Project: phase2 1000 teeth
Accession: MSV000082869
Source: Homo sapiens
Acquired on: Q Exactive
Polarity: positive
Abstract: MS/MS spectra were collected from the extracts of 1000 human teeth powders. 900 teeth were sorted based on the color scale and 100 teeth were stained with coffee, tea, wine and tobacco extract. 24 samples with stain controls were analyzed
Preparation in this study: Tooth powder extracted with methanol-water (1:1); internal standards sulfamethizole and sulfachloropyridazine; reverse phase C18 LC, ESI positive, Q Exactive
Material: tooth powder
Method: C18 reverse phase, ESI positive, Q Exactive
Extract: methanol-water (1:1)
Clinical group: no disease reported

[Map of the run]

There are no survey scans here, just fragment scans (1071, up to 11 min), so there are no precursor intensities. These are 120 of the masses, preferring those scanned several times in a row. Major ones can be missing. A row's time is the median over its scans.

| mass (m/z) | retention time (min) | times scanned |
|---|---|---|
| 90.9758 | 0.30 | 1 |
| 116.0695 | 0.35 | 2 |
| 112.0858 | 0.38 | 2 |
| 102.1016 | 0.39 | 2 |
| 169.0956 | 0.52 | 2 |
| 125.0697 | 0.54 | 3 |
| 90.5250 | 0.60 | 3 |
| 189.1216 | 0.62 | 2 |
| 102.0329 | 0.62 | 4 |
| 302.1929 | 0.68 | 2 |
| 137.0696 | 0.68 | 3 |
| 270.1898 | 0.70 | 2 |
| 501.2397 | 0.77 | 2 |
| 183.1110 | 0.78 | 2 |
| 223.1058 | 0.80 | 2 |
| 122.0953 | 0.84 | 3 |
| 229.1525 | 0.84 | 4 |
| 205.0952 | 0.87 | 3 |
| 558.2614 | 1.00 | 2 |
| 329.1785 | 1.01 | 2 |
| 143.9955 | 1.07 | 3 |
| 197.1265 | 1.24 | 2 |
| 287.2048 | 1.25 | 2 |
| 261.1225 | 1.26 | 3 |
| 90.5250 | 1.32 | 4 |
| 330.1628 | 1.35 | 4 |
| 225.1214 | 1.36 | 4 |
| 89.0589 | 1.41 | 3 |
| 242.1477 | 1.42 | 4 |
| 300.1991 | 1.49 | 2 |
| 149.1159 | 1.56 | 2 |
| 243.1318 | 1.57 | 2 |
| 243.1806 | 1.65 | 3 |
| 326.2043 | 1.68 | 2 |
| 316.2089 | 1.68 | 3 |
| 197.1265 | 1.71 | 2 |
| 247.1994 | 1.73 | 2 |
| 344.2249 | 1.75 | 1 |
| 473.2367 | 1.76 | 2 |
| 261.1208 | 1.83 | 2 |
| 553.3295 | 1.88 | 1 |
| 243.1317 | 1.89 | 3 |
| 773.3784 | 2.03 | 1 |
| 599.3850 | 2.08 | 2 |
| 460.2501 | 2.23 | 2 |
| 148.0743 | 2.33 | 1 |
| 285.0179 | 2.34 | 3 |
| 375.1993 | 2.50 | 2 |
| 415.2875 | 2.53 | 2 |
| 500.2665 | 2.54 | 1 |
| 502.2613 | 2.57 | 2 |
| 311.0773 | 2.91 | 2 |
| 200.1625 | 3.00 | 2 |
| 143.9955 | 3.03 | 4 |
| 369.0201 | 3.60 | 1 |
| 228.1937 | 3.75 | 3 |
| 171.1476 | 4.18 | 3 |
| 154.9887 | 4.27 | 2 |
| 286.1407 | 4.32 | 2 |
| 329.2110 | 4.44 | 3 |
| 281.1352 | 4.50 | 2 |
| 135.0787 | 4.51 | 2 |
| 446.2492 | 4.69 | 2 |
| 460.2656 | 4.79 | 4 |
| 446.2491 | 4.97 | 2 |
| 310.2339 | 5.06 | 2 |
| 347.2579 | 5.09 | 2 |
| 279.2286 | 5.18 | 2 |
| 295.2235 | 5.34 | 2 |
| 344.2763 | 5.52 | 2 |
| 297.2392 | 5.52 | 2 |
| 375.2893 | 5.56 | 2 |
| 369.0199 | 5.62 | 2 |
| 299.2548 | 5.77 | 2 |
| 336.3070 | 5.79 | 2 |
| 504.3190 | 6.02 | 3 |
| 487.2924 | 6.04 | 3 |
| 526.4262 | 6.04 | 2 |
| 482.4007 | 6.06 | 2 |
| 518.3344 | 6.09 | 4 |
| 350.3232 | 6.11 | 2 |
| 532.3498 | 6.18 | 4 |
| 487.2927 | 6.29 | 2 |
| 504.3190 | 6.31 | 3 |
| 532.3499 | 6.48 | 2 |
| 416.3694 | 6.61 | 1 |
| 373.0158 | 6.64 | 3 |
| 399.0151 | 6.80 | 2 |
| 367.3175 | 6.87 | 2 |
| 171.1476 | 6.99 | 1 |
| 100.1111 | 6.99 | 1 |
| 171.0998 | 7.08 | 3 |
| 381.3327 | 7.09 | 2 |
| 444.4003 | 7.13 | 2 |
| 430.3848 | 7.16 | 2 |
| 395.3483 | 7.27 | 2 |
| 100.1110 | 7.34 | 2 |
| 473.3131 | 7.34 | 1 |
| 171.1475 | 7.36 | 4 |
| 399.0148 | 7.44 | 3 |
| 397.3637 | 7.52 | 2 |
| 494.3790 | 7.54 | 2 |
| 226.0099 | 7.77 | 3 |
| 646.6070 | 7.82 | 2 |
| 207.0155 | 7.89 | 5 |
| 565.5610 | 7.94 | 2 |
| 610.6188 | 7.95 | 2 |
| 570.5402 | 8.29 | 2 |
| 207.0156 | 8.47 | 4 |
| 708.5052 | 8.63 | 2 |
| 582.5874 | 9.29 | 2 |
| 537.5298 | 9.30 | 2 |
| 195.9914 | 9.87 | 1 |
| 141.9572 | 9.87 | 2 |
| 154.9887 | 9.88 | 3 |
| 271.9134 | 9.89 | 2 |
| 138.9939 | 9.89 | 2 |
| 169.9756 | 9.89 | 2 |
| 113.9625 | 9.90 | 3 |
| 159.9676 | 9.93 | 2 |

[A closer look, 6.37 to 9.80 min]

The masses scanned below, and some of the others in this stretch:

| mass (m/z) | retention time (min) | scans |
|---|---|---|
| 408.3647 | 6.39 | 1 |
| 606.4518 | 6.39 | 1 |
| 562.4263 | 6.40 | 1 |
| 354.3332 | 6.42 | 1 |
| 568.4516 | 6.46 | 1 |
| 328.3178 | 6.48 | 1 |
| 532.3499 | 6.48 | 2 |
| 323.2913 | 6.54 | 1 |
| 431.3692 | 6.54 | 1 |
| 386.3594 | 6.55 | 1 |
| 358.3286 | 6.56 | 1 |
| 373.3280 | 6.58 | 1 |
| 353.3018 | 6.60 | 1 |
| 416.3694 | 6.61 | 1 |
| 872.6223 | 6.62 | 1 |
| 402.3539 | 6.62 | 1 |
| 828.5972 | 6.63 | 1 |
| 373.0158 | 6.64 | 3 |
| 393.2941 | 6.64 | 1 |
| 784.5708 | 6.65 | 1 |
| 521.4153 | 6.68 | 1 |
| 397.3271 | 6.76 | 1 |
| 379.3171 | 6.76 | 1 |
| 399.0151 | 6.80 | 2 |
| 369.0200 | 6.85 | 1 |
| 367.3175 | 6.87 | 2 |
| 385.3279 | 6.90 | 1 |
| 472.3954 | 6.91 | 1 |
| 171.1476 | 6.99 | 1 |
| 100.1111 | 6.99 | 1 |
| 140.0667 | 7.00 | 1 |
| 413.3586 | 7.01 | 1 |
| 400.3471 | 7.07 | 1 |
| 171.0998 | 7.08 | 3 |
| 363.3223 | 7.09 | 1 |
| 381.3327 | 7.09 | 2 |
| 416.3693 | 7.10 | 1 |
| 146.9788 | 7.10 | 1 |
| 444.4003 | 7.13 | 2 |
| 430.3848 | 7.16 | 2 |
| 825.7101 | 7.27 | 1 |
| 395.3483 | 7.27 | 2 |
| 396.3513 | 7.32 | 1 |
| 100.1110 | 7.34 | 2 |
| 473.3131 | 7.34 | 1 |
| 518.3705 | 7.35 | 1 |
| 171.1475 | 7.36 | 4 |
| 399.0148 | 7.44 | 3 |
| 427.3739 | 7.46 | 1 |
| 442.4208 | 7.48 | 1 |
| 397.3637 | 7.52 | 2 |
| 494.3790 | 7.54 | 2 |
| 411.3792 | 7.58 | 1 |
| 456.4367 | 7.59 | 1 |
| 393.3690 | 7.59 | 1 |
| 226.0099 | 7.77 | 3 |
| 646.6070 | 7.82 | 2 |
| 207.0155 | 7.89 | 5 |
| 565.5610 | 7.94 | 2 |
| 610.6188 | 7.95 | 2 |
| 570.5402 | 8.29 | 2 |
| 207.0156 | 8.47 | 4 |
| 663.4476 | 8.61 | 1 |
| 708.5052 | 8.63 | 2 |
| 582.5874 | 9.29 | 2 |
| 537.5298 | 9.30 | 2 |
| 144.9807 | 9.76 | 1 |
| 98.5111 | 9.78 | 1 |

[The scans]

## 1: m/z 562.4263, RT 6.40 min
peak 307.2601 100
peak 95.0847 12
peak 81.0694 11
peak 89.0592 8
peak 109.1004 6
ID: The ion is C30H60NO8+. Estimated probability 1.00.
Assigned peaks: m/z 81.0694 C6H9+; m/z 95.0847 C7H11+; m/z 109.1004 C8H13+; m/z 307.2601 C20H35O2+

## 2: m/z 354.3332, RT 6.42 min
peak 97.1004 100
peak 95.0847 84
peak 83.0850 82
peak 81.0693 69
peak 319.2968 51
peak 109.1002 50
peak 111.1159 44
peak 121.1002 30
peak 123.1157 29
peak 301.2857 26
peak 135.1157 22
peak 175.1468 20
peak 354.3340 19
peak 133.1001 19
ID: Level 3: related to the [M+H]+ ion of a known compound, NCCCCCCCCCCCCCCCC(=O)C1CCCCC1, with +O (+15.9949 Da). Ion C22H44NO2+, neutral C22H43NO2. The formula is firmer than the structure.
Assigned peaks: m/z 81.0693 C6H9+; m/z 83.0850 C6H11+; m/z 95.0847 C7H11+; m/z 97.1004 C7H13+; m/z 109.1002 C8H13+; m/z 111.1159 C8H15+; m/z 121.1002 C9H13+; m/z 123.1157 C9H15+; m/z 135.1157 C10H15+; m/z 319.2968 C22H39O+; m/z 354.3340 C22H44NO2+ (precursor)

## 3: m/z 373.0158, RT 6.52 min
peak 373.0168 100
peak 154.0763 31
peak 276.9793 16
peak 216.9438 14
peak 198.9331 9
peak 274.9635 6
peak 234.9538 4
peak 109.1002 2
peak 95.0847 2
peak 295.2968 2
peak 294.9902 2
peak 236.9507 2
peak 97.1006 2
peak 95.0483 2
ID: Reads as inorganic or metal-containing ion. Estimated probability 0.80.

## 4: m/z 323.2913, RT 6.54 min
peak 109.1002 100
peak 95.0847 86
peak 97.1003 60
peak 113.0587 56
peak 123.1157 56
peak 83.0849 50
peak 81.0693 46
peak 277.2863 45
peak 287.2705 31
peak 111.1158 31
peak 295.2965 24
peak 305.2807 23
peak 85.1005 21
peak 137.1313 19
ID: The ion is C21H39O2+. Estimated probability 0.99.
Assigned peaks: m/z 81.0693 C6H9+; m/z 83.0849 C6H11+; m/z 85.1005 C6H13+; m/z 95.0847 C7H11+; m/z 97.1003 C7H13+; m/z 109.1002 C8H13+; m/z 111.1158 C8H15+; m/z 113.0587 C6H9O2+; m/z 123.1157 C9H15+; m/z 137.1313 C10H17+; m/z 277.2863 C20H37+; m/z 287.2705 C21H35+; m/z 295.2965 C20H39O+; m/z 305.2807 C21H37O+

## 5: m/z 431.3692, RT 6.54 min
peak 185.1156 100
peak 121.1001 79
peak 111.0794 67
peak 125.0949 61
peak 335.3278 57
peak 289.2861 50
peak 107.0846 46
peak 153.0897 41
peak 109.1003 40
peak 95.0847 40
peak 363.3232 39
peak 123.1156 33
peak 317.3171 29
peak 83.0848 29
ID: Level 4: C25H50O5 | [M+H]+.
Assigned peaks: m/z 83.0848 C6H11+; m/z 95.0847 C7H11+; m/z 107.0846 C8H11+; m/z 109.1003 C8H13+; m/z 111.0794 C7H11O+; m/z 121.1001 C9H13+; m/z 123.1156 C9H15+; m/z 125.0949 C8H13O+; m/z 153.0897 C9H13O2+; m/z 185.1156 C10H17O3+; m/z 317.3171 C23H41+; m/z 335.3278 C23H43O+; m/z 363.3232 C24H43O2+

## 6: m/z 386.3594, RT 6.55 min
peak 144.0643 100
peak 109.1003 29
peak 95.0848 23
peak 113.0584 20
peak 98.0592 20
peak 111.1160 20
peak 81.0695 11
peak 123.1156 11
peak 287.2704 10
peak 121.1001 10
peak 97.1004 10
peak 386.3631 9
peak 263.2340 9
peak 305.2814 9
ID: Tentative composition C23H48NO3+. Estimated probability 0.89.
Assigned peaks: m/z 81.0695 C6H9+; m/z 95.0848 C7H11+; m/z 97.1004 C7H13+; m/z 98.0592 C5H8NO+; m/z 109.1003 C8H13+; m/z 111.1160 C8H15+; m/z 113.0584 C6H9O2+; m/z 121.1001 C9H13+; m/z 123.1156 C9H15+; m/z 287.2704 C21H35+; m/z 305.2814 C21H37O+; m/z 386.3631 C23H48NO3+ (precursor)

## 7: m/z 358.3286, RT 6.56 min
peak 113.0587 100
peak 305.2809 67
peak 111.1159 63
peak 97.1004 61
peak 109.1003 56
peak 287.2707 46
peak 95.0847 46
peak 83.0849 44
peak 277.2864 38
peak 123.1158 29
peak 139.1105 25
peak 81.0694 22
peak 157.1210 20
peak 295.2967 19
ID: C21H44NO3+; most likely C21H40O3 as [M+NH4]+. No structure assigned. Estimated probability 0.97.
Assigned peaks: m/z 81.0694 C6H9+; m/z 83.0849 C6H11+; m/z 95.0847 C7H11+; m/z 97.1004 C7H13+; m/z 109.1003 C8H13+; m/z 111.1159 C8H15+; m/z 113.0587 C6H9O2+; m/z 123.1158 C9H15+; m/z 139.1105 C9H15O+; m/z 157.1210 C9H17O2+; m/z 277.2864 C20H37+; m/z 287.2707 C21H35+; m/z 295.2967 C20H39O+; m/z 305.2809 C21H37O+

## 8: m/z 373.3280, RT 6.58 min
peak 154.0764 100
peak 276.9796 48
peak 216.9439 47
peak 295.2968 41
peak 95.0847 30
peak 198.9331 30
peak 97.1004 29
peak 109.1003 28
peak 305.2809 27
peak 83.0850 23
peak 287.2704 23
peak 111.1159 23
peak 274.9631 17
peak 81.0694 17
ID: C22H45O4+; most likely C22H44O4 as [M+H]+. No structure assigned. Estimated probability 0.98.
Assigned peaks: m/z 81.0694 C6H9+; m/z 83.0850 C6H11+; m/z 95.0847 C7H11+; m/z 97.1004 C7H13+; m/z 109.1003 C8H13+; m/z 111.1159 C8H15+; m/z 287.2704 C21H35+; m/z 295.2968 C20H39O+; m/z 305.2809 C21H37O+

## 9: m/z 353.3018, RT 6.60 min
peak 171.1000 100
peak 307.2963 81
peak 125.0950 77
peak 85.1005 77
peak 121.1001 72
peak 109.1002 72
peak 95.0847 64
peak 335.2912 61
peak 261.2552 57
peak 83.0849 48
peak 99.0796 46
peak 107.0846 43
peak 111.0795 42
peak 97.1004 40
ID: The ion is C22H41O3+. Estimated probability 0.99.
Assigned peaks: m/z 83.0849 C6H11+; m/z 85.1005 C6H13+; m/z 95.0847 C7H11+; m/z 97.1004 C7H13+; m/z 99.0796 C6H11O+; m/z 107.0846 C8H11+; m/z 109.1002 C8H13+; m/z 111.0795 C7H11O+; m/z 121.1001 C9H13+; m/z 125.0950 C8H13O+; m/z 171.1000 C9H15O3+; m/z 261.2552 C19H33+; m/z 307.2963 C21H39O+; m/z 335.2912 C22H39O2+

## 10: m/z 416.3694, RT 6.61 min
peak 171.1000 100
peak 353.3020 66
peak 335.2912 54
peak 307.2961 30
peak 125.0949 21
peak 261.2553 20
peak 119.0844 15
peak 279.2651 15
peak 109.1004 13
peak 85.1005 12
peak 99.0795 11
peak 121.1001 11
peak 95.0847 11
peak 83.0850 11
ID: C24H50NO4+; most likely C24H46O4 as [M+NH4]+. No structure assigned. Estimated probability 0.97.
Assigned peaks: m/z 83.0850 C6H11+; m/z 85.1005 C6H13+; m/z 95.0847 C7H11+; m/z 99.0795 C6H11O+; m/z 109.1004 C8H13+; m/z 119.0844 C9H11+; m/z 121.1001 C9H13+; m/z 125.0949 C8H13O+; m/z 171.1000 C9H15O3+; m/z 307.2961 C21H39O+; m/z 335.2912 C22H39O2+; m/z 353.3020 C22H41O3+

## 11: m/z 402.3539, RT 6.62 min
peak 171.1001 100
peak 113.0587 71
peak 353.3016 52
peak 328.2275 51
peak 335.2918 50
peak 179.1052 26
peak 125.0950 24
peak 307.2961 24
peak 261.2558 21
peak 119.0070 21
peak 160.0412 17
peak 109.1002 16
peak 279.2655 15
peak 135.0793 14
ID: C23H48NO4+; most likely C23H44O4 as [M+NH4]+. No structure assigned. Estimated probability 0.95.
Assigned peaks: m/z 109.1002 C8H13+; m/z 113.0587 C6H9O2+; m/z 125.0950 C8H13O+; m/z 135.0793 C9H11O+; m/z 171.1001 C9H15O3+; m/z 179.1052 C11H15O2+; m/z 307.2961 C21H39O+; m/z 335.2918 C22H39O2+; m/z 353.3016 C22H41O3+

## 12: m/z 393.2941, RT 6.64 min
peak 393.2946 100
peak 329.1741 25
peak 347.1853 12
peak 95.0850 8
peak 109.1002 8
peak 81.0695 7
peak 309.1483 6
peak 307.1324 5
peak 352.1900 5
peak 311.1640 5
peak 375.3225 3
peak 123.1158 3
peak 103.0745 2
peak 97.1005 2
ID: Tentative composition C22H42NaO4+. A better scan would help confirm this.

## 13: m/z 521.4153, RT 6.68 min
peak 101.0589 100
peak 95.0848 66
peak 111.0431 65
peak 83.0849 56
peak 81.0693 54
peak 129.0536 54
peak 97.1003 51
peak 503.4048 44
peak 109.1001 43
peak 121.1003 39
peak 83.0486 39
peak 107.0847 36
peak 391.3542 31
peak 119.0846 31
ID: Level 4: C32H56O5 | [M+H]+.
Assigned peaks: m/z 81.0693 C6H9+; m/z 83.0486 C5H7O+; m/z 83.0849 C6H11+; m/z 95.0848 C7H11+; m/z 97.1003 C7H13+; m/z 101.0589 C5H9O2+; m/z 107.0847 C8H11+; m/z 109.1001 C8H13+; m/z 111.0431 C6H7O2+; m/z 119.0846 C9H11+; m/z 121.1003 C9H13+; m/z 129.0536 C6H9O3+; m/z 391.3542 C26H47O2+; m/z 503.4048 C32H55O4+

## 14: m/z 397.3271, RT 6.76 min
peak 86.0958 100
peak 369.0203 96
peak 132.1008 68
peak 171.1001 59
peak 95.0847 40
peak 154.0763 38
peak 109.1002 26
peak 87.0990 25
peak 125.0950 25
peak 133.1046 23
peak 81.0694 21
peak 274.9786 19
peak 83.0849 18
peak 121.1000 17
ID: Small ions: 171.1001 C9H15O3+, 132.1008 C6H14NO2+, 125.0950 C8H13O+, 121.1000 C9H13+, 109.1002 C8H13+, 95.0847 C7H11+, 86.0958 C5H12N+, 83.0849 C6H11+, 81.0694 C6H9+. Possible markers: 86.0958 (leucine or isoleucine immonium). No formula scored well. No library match.

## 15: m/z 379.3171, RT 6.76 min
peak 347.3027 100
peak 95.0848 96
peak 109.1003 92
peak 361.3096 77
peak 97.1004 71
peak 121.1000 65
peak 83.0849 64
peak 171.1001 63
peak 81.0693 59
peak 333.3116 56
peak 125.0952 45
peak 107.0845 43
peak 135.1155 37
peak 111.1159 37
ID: Tentative composition C24H43O3+. Estimated probability 0.83.
Assigned peaks: m/z 81.0693 C6H9+; m/z 83.0849 C6H11+; m/z 95.0848 C7H11+; m/z 97.1004 C7H13+; m/z 107.0845 C8H11+; m/z 109.1003 C8H13+; m/z 111.1159 C8H15+; m/z 121.1000 C9H13+; m/z 125.0952 C8H13O+; m/z 135.1155 C10H15+; m/z 171.1001 C9H15O3+; m/z 333.3116 C23H41O+

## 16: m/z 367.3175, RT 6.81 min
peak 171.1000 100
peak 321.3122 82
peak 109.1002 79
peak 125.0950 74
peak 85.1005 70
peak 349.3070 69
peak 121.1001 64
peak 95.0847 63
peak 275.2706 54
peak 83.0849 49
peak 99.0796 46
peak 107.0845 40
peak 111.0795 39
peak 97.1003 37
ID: The ion is C23H43O3+. Estimated probability 0.97.
Assigned peaks: m/z 83.0849 C6H11+; m/z 85.1005 C6H13+; m/z 95.0847 C7H11+; m/z 97.1003 C7H13+; m/z 99.0796 C6H11O+; m/z 107.0845 C8H11+; m/z 109.1002 C8H13+; m/z 111.0795 C7H11O+; m/z 121.1001 C9H13+; m/z 125.0950 C8H13O+; m/z 171.1000 C9H15O3+; m/z 275.2706 C20H35+; m/z 321.3122 C22H41O+; m/z 349.3070 C23H41O2+

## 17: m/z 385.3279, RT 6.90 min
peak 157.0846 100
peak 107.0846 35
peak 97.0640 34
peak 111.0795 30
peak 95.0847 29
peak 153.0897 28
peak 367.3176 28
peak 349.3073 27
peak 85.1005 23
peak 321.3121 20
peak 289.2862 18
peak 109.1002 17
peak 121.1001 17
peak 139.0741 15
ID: The ion is C23H45O4+. Estimated probability 0.92.
Assigned peaks: m/z 85.1005 C6H13+; m/z 95.0847 C7H11+; m/z 97.0640 C6H9O+; m/z 107.0846 C8H11+; m/z 109.1002 C8H13+; m/z 111.0795 C7H11O+; m/z 121.1001 C9H13+; m/z 139.0741 C8H11O2+; m/z 153.0897 C9H13O2+; m/z 157.0846 C8H13O3+; m/z 289.2862 C21H37+; m/z 321.3121 C22H41O+; m/z 349.3073 C23H41O2+; m/z 367.3176 C23H43O3+

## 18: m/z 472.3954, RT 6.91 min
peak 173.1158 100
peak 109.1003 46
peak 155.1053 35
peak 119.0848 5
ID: Tentative composition C27H54NO5+. This ion alone may not settle the call. Estimated probability 0.77.
Assigned peaks: m/z 109.1003 C8H13+; m/z 119.0848 C9H11+; m/z 155.1053 C9H15O2+; m/z 173.1158 C9H17O3+

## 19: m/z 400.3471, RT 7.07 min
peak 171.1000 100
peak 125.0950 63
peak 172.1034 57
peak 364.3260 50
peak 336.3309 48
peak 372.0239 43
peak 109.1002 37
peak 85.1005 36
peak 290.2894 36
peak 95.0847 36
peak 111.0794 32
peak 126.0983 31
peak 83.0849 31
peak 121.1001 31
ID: Tentative composition C24H47O4+. What was isolated is the M+1 isotope of that ion. Estimated probability 0.73.

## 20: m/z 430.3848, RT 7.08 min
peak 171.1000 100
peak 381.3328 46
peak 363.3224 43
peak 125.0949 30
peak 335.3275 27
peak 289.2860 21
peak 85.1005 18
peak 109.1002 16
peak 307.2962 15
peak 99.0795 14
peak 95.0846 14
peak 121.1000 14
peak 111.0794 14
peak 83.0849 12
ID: C25H52NO4+; most likely C25H48O4 as [M+NH4]+. No structure assigned. Estimated probability 0.98.
Assigned peaks: m/z 83.0849 C6H11+; m/z 85.1005 C6H13+; m/z 95.0846 C7H11+; m/z 99.0795 C6H11O+; m/z 109.1002 C8H13+; m/z 111.0794 C7H11O+; m/z 121.1000 C9H13+; m/z 125.0949 C8H13O+; m/z 171.1000 C9H15O3+; m/z 335.3275 C23H43O+; m/z 363.3224 C24H43O2+; m/z 381.3328 C24H45O3+

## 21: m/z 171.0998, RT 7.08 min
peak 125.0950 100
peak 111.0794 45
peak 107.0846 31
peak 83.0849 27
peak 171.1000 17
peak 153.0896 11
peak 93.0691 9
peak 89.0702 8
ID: The ion is C9H15O3+. Estimated probability 1.00.
Assigned peaks: m/z 83.0849 C6H11+; m/z 93.0691 C7H9+; m/z 107.0846 C8H11+; m/z 111.0794 C7H11O+; m/z 125.0950 C8H13O+; m/z 153.0896 C9H13O2+; m/z 171.1000 C9H15O3+ (precursor)

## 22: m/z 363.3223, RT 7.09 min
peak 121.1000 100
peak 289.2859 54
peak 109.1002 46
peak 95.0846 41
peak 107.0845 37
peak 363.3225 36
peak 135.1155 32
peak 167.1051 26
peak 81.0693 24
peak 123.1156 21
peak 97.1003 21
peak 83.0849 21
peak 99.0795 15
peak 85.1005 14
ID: The ion is C24H43O2+. Estimated probability 0.99.
Assigned peaks: m/z 81.0693 C6H9+; m/z 83.0849 C6H11+; m/z 85.1005 C6H13+; m/z 95.0846 C7H11+; m/z 97.1003 C7H13+; m/z 99.0795 C6H11O+; m/z 107.0845 C8H11+; m/z 109.1002 C8H13+; m/z 121.1000 C9H13+; m/z 123.1156 C9H15+; m/z 135.1155 C10H15+; m/z 167.1051 C10H15O2+; m/z 289.2859 C21H37+; m/z 363.3225 C24H43O2+ (precursor)

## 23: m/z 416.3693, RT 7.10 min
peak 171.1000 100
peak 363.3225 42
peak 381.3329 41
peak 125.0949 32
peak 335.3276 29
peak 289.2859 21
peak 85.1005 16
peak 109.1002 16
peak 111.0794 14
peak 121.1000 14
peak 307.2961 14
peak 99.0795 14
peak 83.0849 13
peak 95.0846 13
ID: C24H50NO4+; most likely C24H46O4 as [M+NH4]+. No structure assigned. Estimated probability 0.97.
Assigned peaks: m/z 83.0849 C6H11+; m/z 85.1005 C6H13+; m/z 95.0846 C7H11+; m/z 99.0795 C6H11O+; m/z 109.1002 C8H13+; m/z 111.0794 C7H11O+; m/z 121.1000 C9H13+; m/z 125.0949 C8H13O+; m/z 171.1000 C9H15O3+; m/z 289.2859 C21H37+; m/z 307.2961 C21H39O+; m/z 335.3276 C23H43O+; m/z 363.3225 C24H43O2+; m/z 381.3329 C24H45O3+

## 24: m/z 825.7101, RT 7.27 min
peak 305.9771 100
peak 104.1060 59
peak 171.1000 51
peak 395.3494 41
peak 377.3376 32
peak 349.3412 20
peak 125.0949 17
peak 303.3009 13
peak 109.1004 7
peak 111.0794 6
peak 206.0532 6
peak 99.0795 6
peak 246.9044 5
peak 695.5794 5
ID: Small ions: 171.1000 C9H15O3+, 125.0949 C8H13O+, 111.0794 C7H11O+, 109.1004 C8H13+, 104.1060 C5H14NO+, 99.0795 C6H11O+. Possible markers: 104.1060 (choline). No formula scored well. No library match.

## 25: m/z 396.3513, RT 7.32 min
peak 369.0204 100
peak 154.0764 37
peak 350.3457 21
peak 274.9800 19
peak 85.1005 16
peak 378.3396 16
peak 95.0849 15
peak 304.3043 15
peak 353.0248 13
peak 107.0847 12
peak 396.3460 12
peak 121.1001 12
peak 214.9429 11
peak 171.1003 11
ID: The ion is C25H47O3+. What was isolated is the M+1 isotope of that ion.

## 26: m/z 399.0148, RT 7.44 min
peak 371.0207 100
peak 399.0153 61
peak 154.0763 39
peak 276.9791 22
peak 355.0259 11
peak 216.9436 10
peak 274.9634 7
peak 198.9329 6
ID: Mass differences fit CO to 371.0207, CO2 to 355.0259. Formula candidates: C15H16BrN2O6+, score 0.15; C21H13Cl2O4+, score 0.11. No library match.

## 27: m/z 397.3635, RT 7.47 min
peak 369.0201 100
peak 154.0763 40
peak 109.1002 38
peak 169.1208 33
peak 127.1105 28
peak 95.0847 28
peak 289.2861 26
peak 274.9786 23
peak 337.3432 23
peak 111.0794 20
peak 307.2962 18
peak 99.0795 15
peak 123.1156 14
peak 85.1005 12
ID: The ion is C25H49O3+. Estimated probability 0.99.
Assigned peaks: m/z 85.1005 C6H13+; m/z 95.0847 C7H11+; m/z 99.0795 C6H11O+; m/z 109.1002 C8H13+; m/z 111.0794 C7H11O+; m/z 123.1156 C9H15+; m/z 127.1105 C8H15O+; m/z 169.1208 C10H17O2+; m/z 307.2962 C21H39O+; m/z 337.3432 C23H45O+

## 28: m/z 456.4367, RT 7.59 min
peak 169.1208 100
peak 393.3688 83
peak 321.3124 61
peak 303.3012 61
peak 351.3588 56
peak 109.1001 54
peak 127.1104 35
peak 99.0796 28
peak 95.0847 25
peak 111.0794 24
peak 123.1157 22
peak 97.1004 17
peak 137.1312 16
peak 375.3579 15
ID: C28H58NO3+; most likely C28H54O3 as [M+NH4]+. No structure assigned. Estimated probability 0.83.
Assigned peaks: m/z 95.0847 C7H11+; m/z 97.1004 C7H13+; m/z 99.0796 C6H11O+; m/z 109.1001 C8H13+; m/z 111.0794 C7H11O+; m/z 123.1157 C9H15+; m/z 127.1104 C8H15O+; m/z 137.1312 C10H17+; m/z 169.1208 C10H17O2+; m/z 351.3588 C24H47O+; m/z 375.3579 C26H47O+; m/z 393.3688 C26H49O2+

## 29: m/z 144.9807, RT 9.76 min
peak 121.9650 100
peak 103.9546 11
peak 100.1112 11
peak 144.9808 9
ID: Probably not a sample metabolite as such: iron adduct ion, FeC3H7NO2+. A better scan would help confirm this. Estimated probability 0.93.

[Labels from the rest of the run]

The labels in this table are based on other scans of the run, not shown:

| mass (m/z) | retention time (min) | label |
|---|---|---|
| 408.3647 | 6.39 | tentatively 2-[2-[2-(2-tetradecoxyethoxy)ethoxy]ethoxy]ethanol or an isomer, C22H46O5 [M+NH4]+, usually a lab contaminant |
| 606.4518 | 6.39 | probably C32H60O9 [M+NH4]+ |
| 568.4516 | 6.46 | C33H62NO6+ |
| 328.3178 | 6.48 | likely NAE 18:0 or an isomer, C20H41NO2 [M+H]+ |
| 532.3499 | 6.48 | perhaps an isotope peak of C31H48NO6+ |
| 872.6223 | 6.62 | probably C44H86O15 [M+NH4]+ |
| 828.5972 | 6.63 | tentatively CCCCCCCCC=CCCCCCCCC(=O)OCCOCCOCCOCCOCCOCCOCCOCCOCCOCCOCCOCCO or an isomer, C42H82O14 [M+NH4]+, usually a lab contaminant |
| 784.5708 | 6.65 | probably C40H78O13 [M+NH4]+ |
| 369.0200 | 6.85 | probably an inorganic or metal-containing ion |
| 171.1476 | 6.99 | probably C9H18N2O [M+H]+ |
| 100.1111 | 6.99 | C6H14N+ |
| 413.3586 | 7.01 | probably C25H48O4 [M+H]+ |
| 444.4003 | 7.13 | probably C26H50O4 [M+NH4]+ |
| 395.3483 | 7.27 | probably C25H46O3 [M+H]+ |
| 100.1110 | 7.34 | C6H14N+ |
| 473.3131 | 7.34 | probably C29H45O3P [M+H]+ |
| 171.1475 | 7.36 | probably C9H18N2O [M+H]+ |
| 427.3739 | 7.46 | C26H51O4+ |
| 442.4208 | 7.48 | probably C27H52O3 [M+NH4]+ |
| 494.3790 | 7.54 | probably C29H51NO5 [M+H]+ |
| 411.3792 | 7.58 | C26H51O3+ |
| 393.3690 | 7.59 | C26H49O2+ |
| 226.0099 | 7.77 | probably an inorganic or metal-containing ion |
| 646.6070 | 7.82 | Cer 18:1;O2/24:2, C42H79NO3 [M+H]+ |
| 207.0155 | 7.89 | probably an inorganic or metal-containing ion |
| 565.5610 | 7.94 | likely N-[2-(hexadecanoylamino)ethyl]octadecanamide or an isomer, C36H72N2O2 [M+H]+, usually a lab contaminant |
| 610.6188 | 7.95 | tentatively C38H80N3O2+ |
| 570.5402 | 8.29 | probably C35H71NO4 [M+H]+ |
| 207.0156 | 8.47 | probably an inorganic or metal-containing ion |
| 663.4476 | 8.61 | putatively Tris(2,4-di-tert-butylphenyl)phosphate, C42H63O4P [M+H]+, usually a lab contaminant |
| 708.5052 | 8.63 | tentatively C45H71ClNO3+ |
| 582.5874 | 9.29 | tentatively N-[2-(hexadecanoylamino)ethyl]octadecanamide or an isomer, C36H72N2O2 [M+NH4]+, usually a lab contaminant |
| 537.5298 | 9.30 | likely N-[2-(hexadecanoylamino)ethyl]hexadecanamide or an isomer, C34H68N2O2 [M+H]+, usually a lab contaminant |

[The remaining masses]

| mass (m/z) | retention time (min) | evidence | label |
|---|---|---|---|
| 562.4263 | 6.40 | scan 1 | C30H60NO8+ |
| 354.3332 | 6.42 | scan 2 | probably C22H43NO2 [M+H]+ |
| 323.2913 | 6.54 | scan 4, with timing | probably [M+H-H2O]+ of the molecule that gives 358.3286 (C21H40O3) |
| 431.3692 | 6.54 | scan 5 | probably C25H50O5 [M+H]+ |
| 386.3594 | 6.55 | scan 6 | tentatively C23H48NO3+ |
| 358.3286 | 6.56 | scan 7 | probably C21H40O3 [M+NH4]+ |
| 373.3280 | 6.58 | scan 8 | probably C22H44O4 [M+H]+ |
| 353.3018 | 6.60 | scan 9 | C22H41O3+ |
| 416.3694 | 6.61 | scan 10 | probably C24H46O4 [M+NH4]+ |
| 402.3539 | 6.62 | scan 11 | probably C23H44O4 [M+NH4]+ |
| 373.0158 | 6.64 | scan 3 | probably an inorganic or metal-containing ion |
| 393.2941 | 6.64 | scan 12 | tentatively C22H42NaO4+ |
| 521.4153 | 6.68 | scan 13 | probably C32H56O5 [M+H]+ |
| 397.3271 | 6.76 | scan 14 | no label |
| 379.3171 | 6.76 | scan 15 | tentatively C24H43O3+ |
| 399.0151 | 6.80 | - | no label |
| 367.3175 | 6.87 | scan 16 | C23H43O3+ |
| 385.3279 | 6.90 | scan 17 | C23H45O4+ |
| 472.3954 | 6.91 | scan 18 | tentatively C27H54NO5+ |
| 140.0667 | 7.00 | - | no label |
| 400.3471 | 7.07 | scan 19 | perhaps an isotope peak of C24H47O4+ |
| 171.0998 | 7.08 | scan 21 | C9H15O3+ |
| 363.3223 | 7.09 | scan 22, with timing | probably [M+H-2H2O]+ of the molecule that gives 416.3693 (C24H46O4) |
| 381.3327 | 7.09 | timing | probably [M+H-H2O]+ of the molecule that gives 416.3693 (C24H46O4) |
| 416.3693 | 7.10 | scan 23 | probably C24H46O4 [M+NH4]+ |
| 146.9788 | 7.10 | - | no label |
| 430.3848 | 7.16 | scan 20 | probably C25H48O4 [M+NH4]+ |
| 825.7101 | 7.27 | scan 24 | no label |
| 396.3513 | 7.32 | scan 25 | perhaps an isotope peak of C25H47O3+ |
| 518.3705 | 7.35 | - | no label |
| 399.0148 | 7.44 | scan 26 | no label |
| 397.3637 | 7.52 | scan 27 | C25H49O3+ |
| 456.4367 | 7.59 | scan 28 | probably C28H54O3 [M+NH4]+ |
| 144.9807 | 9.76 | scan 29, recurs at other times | probably an iron adduct ion (perhaps background, or a peak's tail) |
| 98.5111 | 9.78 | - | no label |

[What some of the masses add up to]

- At 6.56 min, 2 masses probably come from one molecule, C21H40O3: 358.3286 [M+NH4]+ and 323.2913 [M+H-H2O]+.
- At 7.10 min, 3 masses probably come from one molecule, C24H46O4: 416.3693 [M+NH4]+, 381.3327 [M+H-H2O]+ and 363.3223 [M+H-2H2O]+.